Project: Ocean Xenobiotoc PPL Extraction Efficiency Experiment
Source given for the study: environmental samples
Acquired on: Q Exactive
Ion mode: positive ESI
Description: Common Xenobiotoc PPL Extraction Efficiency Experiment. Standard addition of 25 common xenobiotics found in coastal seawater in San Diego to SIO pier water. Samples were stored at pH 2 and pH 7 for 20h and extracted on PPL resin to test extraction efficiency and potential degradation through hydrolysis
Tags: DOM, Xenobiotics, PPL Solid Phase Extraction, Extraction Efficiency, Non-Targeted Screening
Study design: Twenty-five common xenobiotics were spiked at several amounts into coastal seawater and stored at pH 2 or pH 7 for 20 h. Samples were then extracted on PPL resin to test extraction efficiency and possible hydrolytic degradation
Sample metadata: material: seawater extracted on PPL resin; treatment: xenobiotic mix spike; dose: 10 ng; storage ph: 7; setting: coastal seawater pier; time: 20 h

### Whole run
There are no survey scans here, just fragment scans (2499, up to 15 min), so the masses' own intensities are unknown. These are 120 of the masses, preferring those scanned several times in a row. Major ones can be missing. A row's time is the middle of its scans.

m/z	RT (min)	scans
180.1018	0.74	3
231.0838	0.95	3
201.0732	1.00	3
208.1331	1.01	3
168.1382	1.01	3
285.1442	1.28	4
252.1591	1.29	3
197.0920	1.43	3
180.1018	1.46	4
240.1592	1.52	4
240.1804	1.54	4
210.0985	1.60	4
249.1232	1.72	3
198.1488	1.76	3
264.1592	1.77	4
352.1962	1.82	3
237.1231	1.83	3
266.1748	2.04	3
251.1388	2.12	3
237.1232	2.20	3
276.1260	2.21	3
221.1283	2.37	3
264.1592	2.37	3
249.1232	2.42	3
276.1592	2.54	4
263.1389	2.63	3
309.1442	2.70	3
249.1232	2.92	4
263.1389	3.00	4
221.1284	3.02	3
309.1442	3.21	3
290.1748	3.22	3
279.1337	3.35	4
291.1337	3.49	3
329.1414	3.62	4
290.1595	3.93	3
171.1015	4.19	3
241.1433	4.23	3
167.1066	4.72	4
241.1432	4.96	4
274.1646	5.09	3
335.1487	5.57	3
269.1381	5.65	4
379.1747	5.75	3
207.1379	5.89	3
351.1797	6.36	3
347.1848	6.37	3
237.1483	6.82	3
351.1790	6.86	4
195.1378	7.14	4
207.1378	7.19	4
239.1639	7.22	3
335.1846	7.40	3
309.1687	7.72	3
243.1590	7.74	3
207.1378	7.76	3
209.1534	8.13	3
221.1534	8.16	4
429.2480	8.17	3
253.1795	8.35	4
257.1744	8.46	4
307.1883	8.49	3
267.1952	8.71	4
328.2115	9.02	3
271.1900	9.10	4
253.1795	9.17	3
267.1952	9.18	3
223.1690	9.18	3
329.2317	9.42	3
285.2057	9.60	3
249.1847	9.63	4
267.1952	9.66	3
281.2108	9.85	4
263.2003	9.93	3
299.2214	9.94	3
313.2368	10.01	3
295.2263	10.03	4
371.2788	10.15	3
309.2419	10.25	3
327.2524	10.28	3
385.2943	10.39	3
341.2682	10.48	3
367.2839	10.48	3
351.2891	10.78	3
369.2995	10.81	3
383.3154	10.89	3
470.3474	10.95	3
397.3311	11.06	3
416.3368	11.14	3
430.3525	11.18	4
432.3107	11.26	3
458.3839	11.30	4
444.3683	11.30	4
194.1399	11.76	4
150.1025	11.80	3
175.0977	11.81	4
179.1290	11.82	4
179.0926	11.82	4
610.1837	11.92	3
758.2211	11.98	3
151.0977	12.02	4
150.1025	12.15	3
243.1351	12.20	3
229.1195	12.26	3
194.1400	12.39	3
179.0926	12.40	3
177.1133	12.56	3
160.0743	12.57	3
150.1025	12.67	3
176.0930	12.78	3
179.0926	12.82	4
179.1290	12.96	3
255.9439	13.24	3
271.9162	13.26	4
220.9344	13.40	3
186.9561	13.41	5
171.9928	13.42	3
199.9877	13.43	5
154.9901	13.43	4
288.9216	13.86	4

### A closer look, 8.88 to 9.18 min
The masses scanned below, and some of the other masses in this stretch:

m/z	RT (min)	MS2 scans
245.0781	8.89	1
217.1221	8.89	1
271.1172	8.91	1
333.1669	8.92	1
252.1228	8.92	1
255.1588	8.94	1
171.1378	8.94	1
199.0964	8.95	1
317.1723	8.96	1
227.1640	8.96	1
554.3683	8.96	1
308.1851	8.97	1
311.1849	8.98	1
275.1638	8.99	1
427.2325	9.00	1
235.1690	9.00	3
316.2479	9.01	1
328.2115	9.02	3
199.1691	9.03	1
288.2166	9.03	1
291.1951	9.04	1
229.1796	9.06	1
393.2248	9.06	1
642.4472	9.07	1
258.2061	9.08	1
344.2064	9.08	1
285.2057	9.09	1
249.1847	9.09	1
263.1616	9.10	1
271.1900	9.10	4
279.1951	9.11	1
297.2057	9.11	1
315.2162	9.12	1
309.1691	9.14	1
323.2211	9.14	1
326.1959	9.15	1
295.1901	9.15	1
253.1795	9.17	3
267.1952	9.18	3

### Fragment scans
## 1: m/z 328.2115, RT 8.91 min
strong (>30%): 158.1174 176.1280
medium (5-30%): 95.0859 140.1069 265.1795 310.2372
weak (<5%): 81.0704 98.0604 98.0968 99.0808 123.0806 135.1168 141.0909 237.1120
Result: Ion formula C17H30NO5+; adduct and structure open. Confidence 0.96.
Assigned peaks: 81.0704 C6H9+; 95.0859 C7H11+; 99.0808 C6H11O+; 140.1069 C8H14NO+; 141.0909 C8H13O2+; 158.1174 C8H16NO2+; 176.1280 C8H18NO3+; 265.1795 C16H25O3+ (CH5NO2 lost)

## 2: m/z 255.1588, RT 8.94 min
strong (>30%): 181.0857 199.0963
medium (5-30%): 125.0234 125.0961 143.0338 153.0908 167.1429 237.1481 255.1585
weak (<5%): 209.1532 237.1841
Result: Likely formula C14H22O4 ([M+H]+, ion C14H23O4+). Confidence 0.97.
Assigned peaks: 125.0234 C6H5O3+; 125.0961 C8H13O+; 143.0338 C6H7O4+; 153.0908 C9H13O2+; 167.1429 C11H19O+ (C3H4O3 lost); 181.0857 C10H13O3+ (C4H10O lost); 199.0963 C10H15O4+ (C4H8 lost); 209.1532 C13H21O2+ (CH2O2 lost); 237.1481 C14H21O3+ (H2O lost); 255.1585 C14H23O4+ (precursor)
Structure candidates for C14H22O4 [M+H]+, most likely first: dibutyl hex-3-ynedioate, CCCCOC(=O)CC#CCC(=O)OCCCC: 6%; dibutyl 2,3-dimethylidenebutanedioate, C=C(C(=C)C(=O)OCCCC)C(=O)OCCCC: 5%; not listed: 89%

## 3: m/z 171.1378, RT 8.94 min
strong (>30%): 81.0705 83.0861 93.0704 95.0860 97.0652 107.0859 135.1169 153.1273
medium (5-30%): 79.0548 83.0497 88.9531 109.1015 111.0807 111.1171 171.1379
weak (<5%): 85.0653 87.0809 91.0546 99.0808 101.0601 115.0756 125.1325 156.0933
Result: Likely formula C10H18O2 ([M+H]+, ion C10H19O2+). Confidence 0.97.
Assigned peaks: 79.0548 C6H7+; 81.0705 C6H9+ (C4H10O2 lost); 83.0497 C5H7O+ (C5H12O lost); 83.0861 C6H11+ (C4H8O2 lost); 85.0653 C5H9O+ (C5H10O lost); 93.0704 C7H9+; 95.0860 C7H11+ (C3H8O2 lost); 97.0652 C6H9O+ (C4H10O lost); 99.0808 C6H11O+ (C4H8O lost); 101.0601 C5H9O2+ (C5H10 lost); 107.0859 C8H11+; 109.1015 C8H13+ (C2H6O2 lost); 111.0807 C7H11O+ (C3H8O lost); 111.1171 C8H15+ (C2H4O2 lost); 115.0756 C6H11O2+ (C4H8 lost); 135.1169 C10H15+ (2 H2O lost); 153.1273 C10H17O+ (H2O lost); 171.1379 C10H19O2+ (precursor)
Structure candidates for C10H18O2 [M+H]+, most likely first: 3-propan-2-ylheptane-2,6-dione, CC(=O)CCC(C(C)=O)C(C)C: 11%; delta-Decalactone, CCCCCC1CCCC(=O)O1: 8%; decane-2,9-dione, CC(=O)CCCCCCC(C)=O: 4%; not listed: 77%

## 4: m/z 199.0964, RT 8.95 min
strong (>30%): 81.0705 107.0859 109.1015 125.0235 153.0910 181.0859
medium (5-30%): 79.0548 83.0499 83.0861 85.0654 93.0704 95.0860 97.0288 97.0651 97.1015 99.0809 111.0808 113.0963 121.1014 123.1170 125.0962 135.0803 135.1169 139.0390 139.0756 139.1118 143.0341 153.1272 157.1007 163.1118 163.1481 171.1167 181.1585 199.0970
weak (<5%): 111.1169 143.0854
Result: Ion formula C10H15O4+; adduct and structure open. Confidence 0.99.
Assigned peaks: 79.0548 C6H7+; 81.0705 C6H9+; 83.0499 C5H7O+; 83.0861 C6H11+; 85.0654 C5H9O+; 93.0704 C7H9+; 95.0860 C7H11+; 97.0288 C5H5O2+; 97.0651 C6H9O+; 97.1015 C7H13+; 99.0809 C6H11O+; 107.0859 C8H11+ (C2H4O4 lost); 109.1015 C8H13+ (C2H2O4 lost); 111.0808 C7H11O+ (C3H4O3 lost); 111.1169 C8H15+ (C2O4 lost); 113.0963 C7H13O+ (C3H2O3 lost); 125.0235 C6H5O3+ (C4H10O lost); 125.0962 C8H13O+ (C2H2O3 lost); 135.0803 C9H11O+ (CH2O2 + H2O lost); 139.0390 C7H7O3+ (C3H8O lost); 139.0756 C8H11O2+ (C2H4O2 lost); 143.0341 C6H7O4+ (C4H8 lost); 153.0910 C9H13O2+ (CH2O2 lost); 181.0859 C10H13O3+ (H2O lost); 199.0970 C10H15O4+ (precursor)

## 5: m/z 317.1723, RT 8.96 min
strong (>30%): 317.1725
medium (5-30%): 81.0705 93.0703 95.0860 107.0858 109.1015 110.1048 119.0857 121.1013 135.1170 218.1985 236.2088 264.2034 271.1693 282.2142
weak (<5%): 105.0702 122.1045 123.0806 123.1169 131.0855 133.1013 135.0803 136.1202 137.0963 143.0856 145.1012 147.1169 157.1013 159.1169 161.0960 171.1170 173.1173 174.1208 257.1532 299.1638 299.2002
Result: Ion formula C17H26NaO4+; adduct and structure open. This ion alone may not settle the call. Confidence 0.96.
Assigned peaks: 81.0705 C6H9+; 93.0703 C7H9+; 95.0860 C7H11+; 105.0702 C8H9+; 107.0858 C8H11+; 109.1015 C8H13+; 119.0857 C9H11+; 123.1169 C9H15+; 131.0855 C10H11+; 135.0803 C9H11O+; 135.1170 C10H15+; 137.0963 C9H13O+; 143.0856 C11H11+; 145.1012 C11H13+; 147.1169 C11H15+; 157.1013 C12H13+; 159.1169 C12H15+; 161.0960 C11H13O+; 171.1170 C13H15+; 173.1173 C9H17O3+; 257.1532 C17H21O2+; 317.1725 C17H26NaO4+ (precursor)

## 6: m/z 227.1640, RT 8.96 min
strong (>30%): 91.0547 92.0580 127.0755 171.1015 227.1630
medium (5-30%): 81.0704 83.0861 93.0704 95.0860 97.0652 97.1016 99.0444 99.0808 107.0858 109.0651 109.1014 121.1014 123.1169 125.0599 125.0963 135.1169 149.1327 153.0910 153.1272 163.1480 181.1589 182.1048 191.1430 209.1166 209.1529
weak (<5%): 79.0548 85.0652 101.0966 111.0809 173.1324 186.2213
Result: Ion formula C13H23O3+; adduct and structure open. Confidence 0.99.
Assigned peaks: 79.0548 C6H7+; 81.0704 C6H9+; 83.0861 C6H11+; 85.0652 C5H9O+; 91.0547 C7H7+; 93.0704 C7H9+; 95.0860 C7H11+; 97.0652 C6H9O+; 97.1016 C7H13+; 99.0444 C5H7O2+; 99.0808 C6H11O+; 101.0966 C6H13O+; 107.0858 C8H11+; 109.0651 C7H9O+; 109.1014 C8H13+; 111.0809 C7H11O+; 123.1169 C9H15+; 125.0599 C7H9O2+; 125.0963 C8H13O+; 127.0755 C7H11O2+; 135.1169 C10H15+ (C3H8O3 lost); 149.1327 C11H17+ (C2H6O3 lost); 153.0910 C9H13O2+ (C4H10O lost); 153.1272 C10H17O+ (C3H6O2 lost); 163.1480 C12H19+ (CH2O2 + H2O lost); 171.1015 C9H15O3+ (C4H8 lost); 173.1324 C13H17+ (3 H2O lost); 181.1589 C12H21O+ (CH2O2 lost); 191.1430 C13H19O+ (2 H2O lost); 227.1630 C13H23O3+ (precursor)

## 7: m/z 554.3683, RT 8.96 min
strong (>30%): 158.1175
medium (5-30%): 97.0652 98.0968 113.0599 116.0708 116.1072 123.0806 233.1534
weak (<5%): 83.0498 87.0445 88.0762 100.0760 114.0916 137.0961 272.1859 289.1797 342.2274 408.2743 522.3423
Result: Ion formula C30H52NO8+; adduct and structure open. Confidence 0.98. Class: Organooxygen compounds.
Assigned peaks: 88.0762 C4H10NO+; 97.0652 C6H9O+; 98.0968 C6H12N+; 113.0599 C6H9O2+; 116.0708 C5H10NO2+; 116.1072 C6H14NO+; 158.1175 C8H16NO2+; 233.1534 C15H21O2+

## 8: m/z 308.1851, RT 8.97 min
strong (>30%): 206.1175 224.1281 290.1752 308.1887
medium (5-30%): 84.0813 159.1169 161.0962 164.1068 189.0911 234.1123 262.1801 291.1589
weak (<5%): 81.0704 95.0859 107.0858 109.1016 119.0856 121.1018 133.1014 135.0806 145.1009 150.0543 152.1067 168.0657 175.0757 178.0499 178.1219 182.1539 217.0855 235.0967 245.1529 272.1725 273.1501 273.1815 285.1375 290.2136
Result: Likely formula C17H25NO4 ([M+H]+, ion C17H26NO4+). Confidence 0.77.
Assigned peaks: 84.0813 C5H10N+; 150.0543 C8H8NO2+; 159.1169 C12H15+; 161.0962 C11H13O+; 164.1068 C10H14NO+; 189.0911 C12H13O2+; 206.1175 C12H16NO2+; 224.1281 C12H18NO3+ (C5H8O lost); 234.1123 C13H16NO3+ (C4H10O lost); 262.1801 C16H24NO2+ (CH2O2 lost); 290.1752 C17H24NO3+ (H2O lost); 291.1589 C17H23O4+ (NH3 lost); 308.1887 C17H26NO4+ (precursor)

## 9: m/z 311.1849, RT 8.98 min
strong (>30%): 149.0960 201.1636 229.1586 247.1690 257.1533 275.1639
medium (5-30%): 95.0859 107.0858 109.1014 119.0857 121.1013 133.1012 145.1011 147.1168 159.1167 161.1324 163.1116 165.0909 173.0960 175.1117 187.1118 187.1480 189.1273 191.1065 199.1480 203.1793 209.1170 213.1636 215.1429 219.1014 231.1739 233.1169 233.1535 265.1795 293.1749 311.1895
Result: Ion formula C17H27O5+; adduct and structure open. Confidence 1.00.
Assigned peaks: 95.0859 C7H11+; 107.0858 C8H11+; 109.1014 C8H13+; 119.0857 C9H11+; 145.1011 C11H13+; 147.1168 C11H15+; 149.0960 C10H13O+; 159.1167 C12H15+; 161.1324 C12H17+; 163.1116 C11H15O+; 165.0909 C10H13O2+; 175.1117 C12H15O+; 187.1480 C14H19+; 189.1273 C13H17O+; 191.1065 C12H15O2+; 199.1480 C15H19+; 201.1636 C15H21+; 203.1793 C15H23+; 209.1170 C12H17O3+; 213.1636 C16H21+; 215.1429 C15H19O+; 229.1586 C16H21O+; 231.1739 C16H23O+ (CH4O4 lost); 233.1169 C14H17O3+; 233.1535 C15H21O2+ (C2H6O3 lost); 247.1690 C16H23O2+ (CH2O2 + H2O lost); 257.1533 C17H21O2+ (3 H2O lost); 265.1795 C16H25O3+ (CH2O2 lost); 275.1639 C17H23O3+ (2 H2O lost); 293.1749 C17H25O4+ (H2O lost); 311.1895 C17H27O5+ (precursor)

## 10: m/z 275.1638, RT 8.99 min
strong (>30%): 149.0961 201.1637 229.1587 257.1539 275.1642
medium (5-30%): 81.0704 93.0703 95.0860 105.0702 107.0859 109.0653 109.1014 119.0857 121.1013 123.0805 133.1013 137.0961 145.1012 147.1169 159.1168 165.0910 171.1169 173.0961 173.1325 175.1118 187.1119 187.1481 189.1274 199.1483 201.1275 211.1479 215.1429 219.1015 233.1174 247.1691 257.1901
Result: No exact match. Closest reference: 1,2-Dihydro-alpha-santonin, CC1=C2C3OC(=O)C(C)C3CCC2(C)CCC1=O ([M+H]+ 249.1485), shifted by +26.0157 (+C2H2). 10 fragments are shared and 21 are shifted. Ion C17H23O3+, neutral C17H22O3. The link is tentative.
Assigned peaks: 81.0704 C6H9+; 93.0703 C7H9+; 95.0860 C7H11+; 105.0702 C8H9+; 107.0859 C8H11+; 109.0653 C7H9O+; 109.1014 C8H13+; 119.0857 C9H11+; 137.0961 C9H13O+; 145.1012 C11H13+; 147.1169 C11H15+; 149.0961 C10H13O+; 159.1168 C12H15+; 165.0910 C10H13O2+; 171.1169 C13H15+; 173.0961 C12H13O+; 173.1325 C13H17+; 175.1118 C12H15O+; 187.1119 C13H15O+ (C4H8O2 lost); 187.1481 C14H19+ (C3H4O3 lost); 189.1274 C13H17O+ (C4H6O2 lost); 201.1275 C14H17O+ (C3H6O2 lost); 201.1637 C15H21+ (C2H2O3 lost); 211.1479 C16H19+ (CH2O2 + H2O lost); 215.1429 C15H19O+ (C2H4O2 lost); 229.1587 C16H21O+ (CH2O2 lost); 247.1691 C16H23O2+ (CO lost); 257.1539 C17H21O2+ (H2O lost); 275.1642 C17H23O3+ (precursor)

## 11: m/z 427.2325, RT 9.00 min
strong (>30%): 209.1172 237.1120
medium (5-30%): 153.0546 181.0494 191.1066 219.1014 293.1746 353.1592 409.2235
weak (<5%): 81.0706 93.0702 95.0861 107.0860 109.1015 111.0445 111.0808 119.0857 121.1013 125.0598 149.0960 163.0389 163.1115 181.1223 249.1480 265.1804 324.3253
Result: Tentative composition C22H35O8+. Confidence 0.82.
Assigned peaks: 111.0445 C6H7O2+; 153.0546 C8H9O3+; 181.0494 C9H9O4+; 191.1066 C12H15O2+; 209.1172 C12H17O3+; 219.1014 C13H15O3+; 237.1120 C13H17O4+; 293.1746 C17H25O4+; 353.1592 C18H25O7+ (C4H10O lost); 409.2235 C22H33O7+ (H2O lost)

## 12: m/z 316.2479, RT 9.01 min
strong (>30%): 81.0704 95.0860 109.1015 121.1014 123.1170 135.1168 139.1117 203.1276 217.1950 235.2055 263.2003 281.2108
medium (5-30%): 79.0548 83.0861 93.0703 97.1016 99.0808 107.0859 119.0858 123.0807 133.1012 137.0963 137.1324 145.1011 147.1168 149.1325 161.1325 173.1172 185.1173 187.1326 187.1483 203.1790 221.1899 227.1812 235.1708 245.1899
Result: Ion formula C17H34NO4+; adduct and structure open. Confidence 1.00.
Assigned peaks: 79.0548 C6H7+; 81.0704 C6H9+; 83.0861 C6H11+; 93.0703 C7H9+; 95.0860 C7H11+; 97.1016 C7H13+; 99.0808 C6H11O+; 107.0859 C8H11+; 109.1015 C8H13+; 119.0858 C9H11+; 123.1170 C9H15+; 135.1168 C10H15+; 137.0963 C9H13O+; 137.1324 C10H17+; 139.1117 C9H15O+; 145.1011 C11H13+; 147.1168 C11H15+; 149.1325 C11H17+; 161.1325 C12H17+; 173.1172 C9H17O3+; 185.1173 C10H17O3+; 187.1326 C10H19O3+; 187.1483 C14H19+; 203.1276 C10H19O4+; 203.1790 C15H23+; 217.1950 C16H25+; 221.1899 C15H25O+; 235.2055 C16H27O+; 245.1899 C17H25O+; 263.2003 C17H27O2+ (2 H2O + NH3 lost); 281.2108 C17H29O3+ (H2O + NH3 lost)

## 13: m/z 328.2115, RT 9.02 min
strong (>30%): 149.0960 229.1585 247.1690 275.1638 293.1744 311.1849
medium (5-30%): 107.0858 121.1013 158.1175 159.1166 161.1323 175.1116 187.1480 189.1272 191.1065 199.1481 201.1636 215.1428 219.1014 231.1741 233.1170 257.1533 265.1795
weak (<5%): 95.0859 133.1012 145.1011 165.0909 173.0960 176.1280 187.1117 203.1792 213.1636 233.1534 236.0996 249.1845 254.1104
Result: Likely formula C17H26O5 ([M+NH4]+, ion C17H30NO5+). Confidence 1.00.
Assigned peaks: 95.0859 C7H11+; 107.0858 C8H11+; 145.1011 C11H13+; 149.0960 C10H13O+; 158.1175 C8H16NO2+; 159.1166 C12H15+; 161.1323 C12H17+; 165.0909 C10H13O2+; 175.1116 C12H15O+; 176.1280 C8H18NO3+; 187.1480 C14H19+; 199.1481 C15H19+; 201.1636 C15H21+; 203.1792 C15H23+; 213.1636 C16H21+; 215.1428 C15H19O+; 229.1585 C16H21O+; 231.1741 C16H23O+; 233.1170 C14H17O3+; 233.1534 C15H21O2+; 247.1690 C16H23O2+; 249.1845 C16H25O2+ (CH5NO3 lost); 257.1533 C17H21O2+; 265.1795 C16H25O3+ (CH5NO2 lost); 275.1638 C17H23O3+ (2 H2O + NH3 lost); 293.1744 C17H25O4+ (H2O + NH3 lost)

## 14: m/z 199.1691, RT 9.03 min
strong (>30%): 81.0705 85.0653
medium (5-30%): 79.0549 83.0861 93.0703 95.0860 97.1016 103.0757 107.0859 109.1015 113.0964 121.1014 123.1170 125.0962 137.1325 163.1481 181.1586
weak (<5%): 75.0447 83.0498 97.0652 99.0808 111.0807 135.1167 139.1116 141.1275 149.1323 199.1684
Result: Ion formula C12H23O2+; adduct and structure open. Confidence 1.00.
Assigned peaks: 79.0549 C6H7+; 81.0705 C6H9+; 83.0861 C6H11+; 85.0653 C5H9O+; 93.0703 C7H9+; 95.0860 C7H11+; 97.0652 C6H9O+; 97.1016 C7H13+; 99.0808 C6H11O+; 103.0757 C5H11O2+ (C7H12 lost); 107.0859 C8H11+; 109.1015 C8H13+ (C4H10O2 lost); 113.0964 C7H13O+ (C5H10O lost); 123.1170 C9H15+ (C3H8O2 lost); 125.0962 C8H13O+ (C4H10O lost); 135.1167 C10H15+; 137.1325 C10H17+ (C2H6O2 lost); 163.1481 C12H19+ (2 H2O lost); 181.1586 C12H21O+ (H2O lost); 199.1684 C12H23O2+ (precursor)

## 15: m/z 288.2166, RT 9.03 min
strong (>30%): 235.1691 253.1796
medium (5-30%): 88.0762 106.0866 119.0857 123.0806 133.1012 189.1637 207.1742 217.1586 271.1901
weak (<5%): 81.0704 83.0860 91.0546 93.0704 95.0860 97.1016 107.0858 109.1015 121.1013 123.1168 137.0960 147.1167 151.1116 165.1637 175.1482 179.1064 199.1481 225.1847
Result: Ion formula C15H30NO4+; adduct and structure open. Confidence 1.00.
Assigned peaks: 95.0860 C7H11+; 109.1015 C8H13+; 119.0857 C9H11+; 137.0960 C9H13O+; 147.1167 C11H15+; 189.1637 C14H21+; 207.1742 C14H23O+; 217.1586 C15H21O+; 225.1847 C14H25O2+ (CH5NO2 lost); 235.1691 C15H23O2+ (2 H2O + NH3 lost); 253.1796 C15H25O3+ (H2O + NH3 lost); 271.1901 C15H27O4+ (NH3 lost)

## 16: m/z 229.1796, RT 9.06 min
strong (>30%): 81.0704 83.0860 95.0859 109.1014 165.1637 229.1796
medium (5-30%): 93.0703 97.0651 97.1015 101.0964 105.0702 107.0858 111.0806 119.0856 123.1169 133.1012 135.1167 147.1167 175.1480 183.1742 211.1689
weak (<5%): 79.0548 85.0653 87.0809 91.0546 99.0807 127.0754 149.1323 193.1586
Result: Level 3: related to the [M+H-H2O]+ ion of Brassylic acid, O=C(O)CCCCCCCCCCCC(=O)O, with +H2 (+2.0157 Da). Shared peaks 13, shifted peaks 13. Ion formula C13H25O3+. Probably two more hydrogens (a reduced form); the site is not known. The formula is firmer than the structure.
Assigned peaks: 79.0548 C6H7+; 81.0704 C6H9+; 83.0860 C6H11+; 85.0653 C5H9O+; 87.0809 C5H11O+; 91.0546 C7H7+; 93.0703 C7H9+; 95.0859 C7H11+; 97.0651 C6H9O+; 97.1015 C7H13+; 99.0807 C6H11O+; 101.0964 C6H13O+; 105.0702 C8H9+; 107.0858 C8H11+; 109.1014 C8H13+; 111.0806 C7H11O+; 119.0856 C9H11+; 123.1169 C9H15+; 135.1167 C10H15+; 147.1167 C11H15+; 149.1323 C11H17+; 165.1637 C12H21+ (CH2O2 + H2O lost); 175.1480 C13H19+ (3 H2O lost); 183.1742 C12H23O+ (CH2O2 lost); 193.1586 C13H21O+ (2 H2O lost); 211.1689 C13H23O2+ (H2O lost); 229.1796 C13H25O3+ (precursor)

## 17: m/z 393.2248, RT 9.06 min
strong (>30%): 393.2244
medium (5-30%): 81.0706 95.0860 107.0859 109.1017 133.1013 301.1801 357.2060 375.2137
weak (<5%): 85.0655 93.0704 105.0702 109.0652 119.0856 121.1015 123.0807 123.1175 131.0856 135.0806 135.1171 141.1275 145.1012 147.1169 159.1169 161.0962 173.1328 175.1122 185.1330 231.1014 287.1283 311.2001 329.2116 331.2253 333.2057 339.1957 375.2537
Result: Tentative composition C20H34NaO6+. This scan alone may not settle the call. Confidence 0.76.
Assigned peaks: 81.0706 C6H9+; 85.0655 C5H9O+; 93.0704 C7H9+; 95.0860 C7H11+; 105.0702 C8H9+; 107.0859 C8H11+; 109.0652 C7H9O+; 109.1017 C8H13+; 119.0856 C9H11+; 123.1175 C9H15+; 131.0856 C10H11+; 135.0806 C9H11O+; 135.1171 C10H15+; 141.1275 C9H17O+; 145.1012 C11H13+; 147.1169 C11H15+; 159.1169 C12H15+; 161.0962 C11H13O+; 173.1328 C13H17+; 175.1122 C12H15O+; 185.1330 C14H17+; 301.1801 C19H25O3+; 331.2253 C19H32NaO3+ (CH2O3 lost); 333.2057 C20H29O4+; 393.2244 C20H34NaO6+ (precursor)

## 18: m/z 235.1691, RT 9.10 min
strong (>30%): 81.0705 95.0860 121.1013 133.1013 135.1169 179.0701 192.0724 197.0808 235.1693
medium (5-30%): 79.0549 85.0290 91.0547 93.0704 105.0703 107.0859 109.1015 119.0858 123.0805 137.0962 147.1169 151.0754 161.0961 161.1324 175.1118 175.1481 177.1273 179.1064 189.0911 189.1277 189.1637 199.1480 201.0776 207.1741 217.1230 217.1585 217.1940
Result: Ion formula C15H23O2+; adduct and structure open. Confidence 1.00.
Assigned peaks: 79.0549 C6H7+; 81.0705 C6H9+; 85.0290 C4H5O2+; 91.0547 C7H7+; 93.0704 C7H9+; 95.0860 C7H11+; 105.0703 C8H9+; 107.0859 C8H11+; 109.1015 C8H13+; 119.0858 C9H11+; 135.1169 C10H15+; 137.0962 C9H13O+ (C6H10O lost); 147.1169 C11H15+ (C4H8O2 lost); 151.0754 C9H11O2+ (C6H12 lost); 161.0961 C11H13O+ (C4H10O lost); 161.1324 C12H17+ (C3H6O2 lost); 175.1118 C12H15O+ (C3H8O lost); 175.1481 C13H19+ (C2H4O2 lost); 177.1273 C12H17O+ (C3H6O lost); 179.1064 C11H15O2+ (C4H8 lost); 189.1277 C13H17O+ (C2H6O lost); 189.1637 C14H21+ (CH2O2 lost); 199.1480 C15H19+ (2 H2O lost); 207.1741 C14H23O+ (CO lost); 217.1585 C15H21O+ (H2O lost); 235.1693 C15H23O2+ (precursor)
Structure candidates for C15H22O2 [M+H]+, most likely first: Valerenic acid, CC(=CC1CCC(C)C2CCC(C)=C12)C(=O)O: 16%; 3,7,11-trimethyl-1-oxacyclotrideca-3,7,11-trien-2-one, CC1=CCCC(C)=CCOC(=O)C(C)=CCC1: 3%; not listed: 81%

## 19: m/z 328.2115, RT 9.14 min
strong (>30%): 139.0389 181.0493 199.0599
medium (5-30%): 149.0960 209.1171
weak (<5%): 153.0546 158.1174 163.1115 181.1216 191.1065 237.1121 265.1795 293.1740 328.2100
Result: Likely formula C17H26O5 ([M+NH4]+, ion C17H30NO5+). Confidence 0.87.
Assigned peaks: 139.0389 C7H7O3+; 149.0960 C10H13O+; 199.0599 C9H11O5+; 209.1171 C12H17O3+; 328.2100 C17H30NO5+ (precursor)

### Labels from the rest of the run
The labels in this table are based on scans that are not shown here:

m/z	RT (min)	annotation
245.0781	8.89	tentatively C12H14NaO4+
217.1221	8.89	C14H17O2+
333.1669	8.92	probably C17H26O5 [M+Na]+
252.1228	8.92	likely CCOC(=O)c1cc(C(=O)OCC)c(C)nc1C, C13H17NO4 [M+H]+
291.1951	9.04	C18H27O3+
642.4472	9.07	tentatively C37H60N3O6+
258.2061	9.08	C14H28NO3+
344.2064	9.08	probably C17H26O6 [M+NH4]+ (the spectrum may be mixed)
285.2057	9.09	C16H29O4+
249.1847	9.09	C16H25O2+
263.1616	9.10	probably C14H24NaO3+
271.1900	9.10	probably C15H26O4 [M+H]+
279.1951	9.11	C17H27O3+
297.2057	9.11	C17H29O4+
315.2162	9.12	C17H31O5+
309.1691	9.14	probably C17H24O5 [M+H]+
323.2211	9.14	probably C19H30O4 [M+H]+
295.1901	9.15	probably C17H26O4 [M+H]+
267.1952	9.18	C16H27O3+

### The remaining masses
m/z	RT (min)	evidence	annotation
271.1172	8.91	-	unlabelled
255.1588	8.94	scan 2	probably C14H22O4 [M+H]+
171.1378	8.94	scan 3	probably C10H18O2 [M+H]+
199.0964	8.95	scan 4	C10H15O4+
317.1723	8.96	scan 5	probably C17H26NaO4+
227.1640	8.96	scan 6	C13H23O3+
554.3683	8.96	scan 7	C30H52NO8+
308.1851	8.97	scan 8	probably C17H25NO4 [M+H]+
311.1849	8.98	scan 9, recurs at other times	C17H27O5+ (perhaps background, or a peak's tail)
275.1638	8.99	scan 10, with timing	probably [M+H-2H2O]+ of the molecule that gives 328.2115 (C17H26O5)
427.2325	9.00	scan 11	tentatively C22H35O8+
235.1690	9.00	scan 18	C15H23O2+
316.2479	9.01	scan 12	C17H34NO4+
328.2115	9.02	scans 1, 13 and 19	probably C17H26O5 [M+NH4]+
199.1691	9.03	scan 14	C12H23O2+
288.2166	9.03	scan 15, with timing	probably [M+NH4]+ of the molecule that gives 271.1900 (C15H26O4)
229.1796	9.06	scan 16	C13H25O3+
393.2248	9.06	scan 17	tentatively C20H34NaO6+
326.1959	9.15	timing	probably [M+NH4]+ of the molecule that gives 309.1691 (C17H24O5)
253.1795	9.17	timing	probably [M+H-H2O]+ of the molecule that gives 271.1900 (C15H26O4)

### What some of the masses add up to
- At 9.02 min, 2 masses probably come from one molecule, C17H26O5: 328.2115 [M+NH4]+ and 275.1638 [M+H-2H2O]+.
- At 9.10 min, 3 masses probably come from one molecule, C15H26O4: 271.1900 [M+H]+, 288.2166 [M+NH4]+ and 253.1795 [M+H-H2O]+.
- At 9.14 min, 2 masses probably come from one molecule, C17H24O5: 309.1691 [M+H]+ and 326.1959 [M+NH4]+.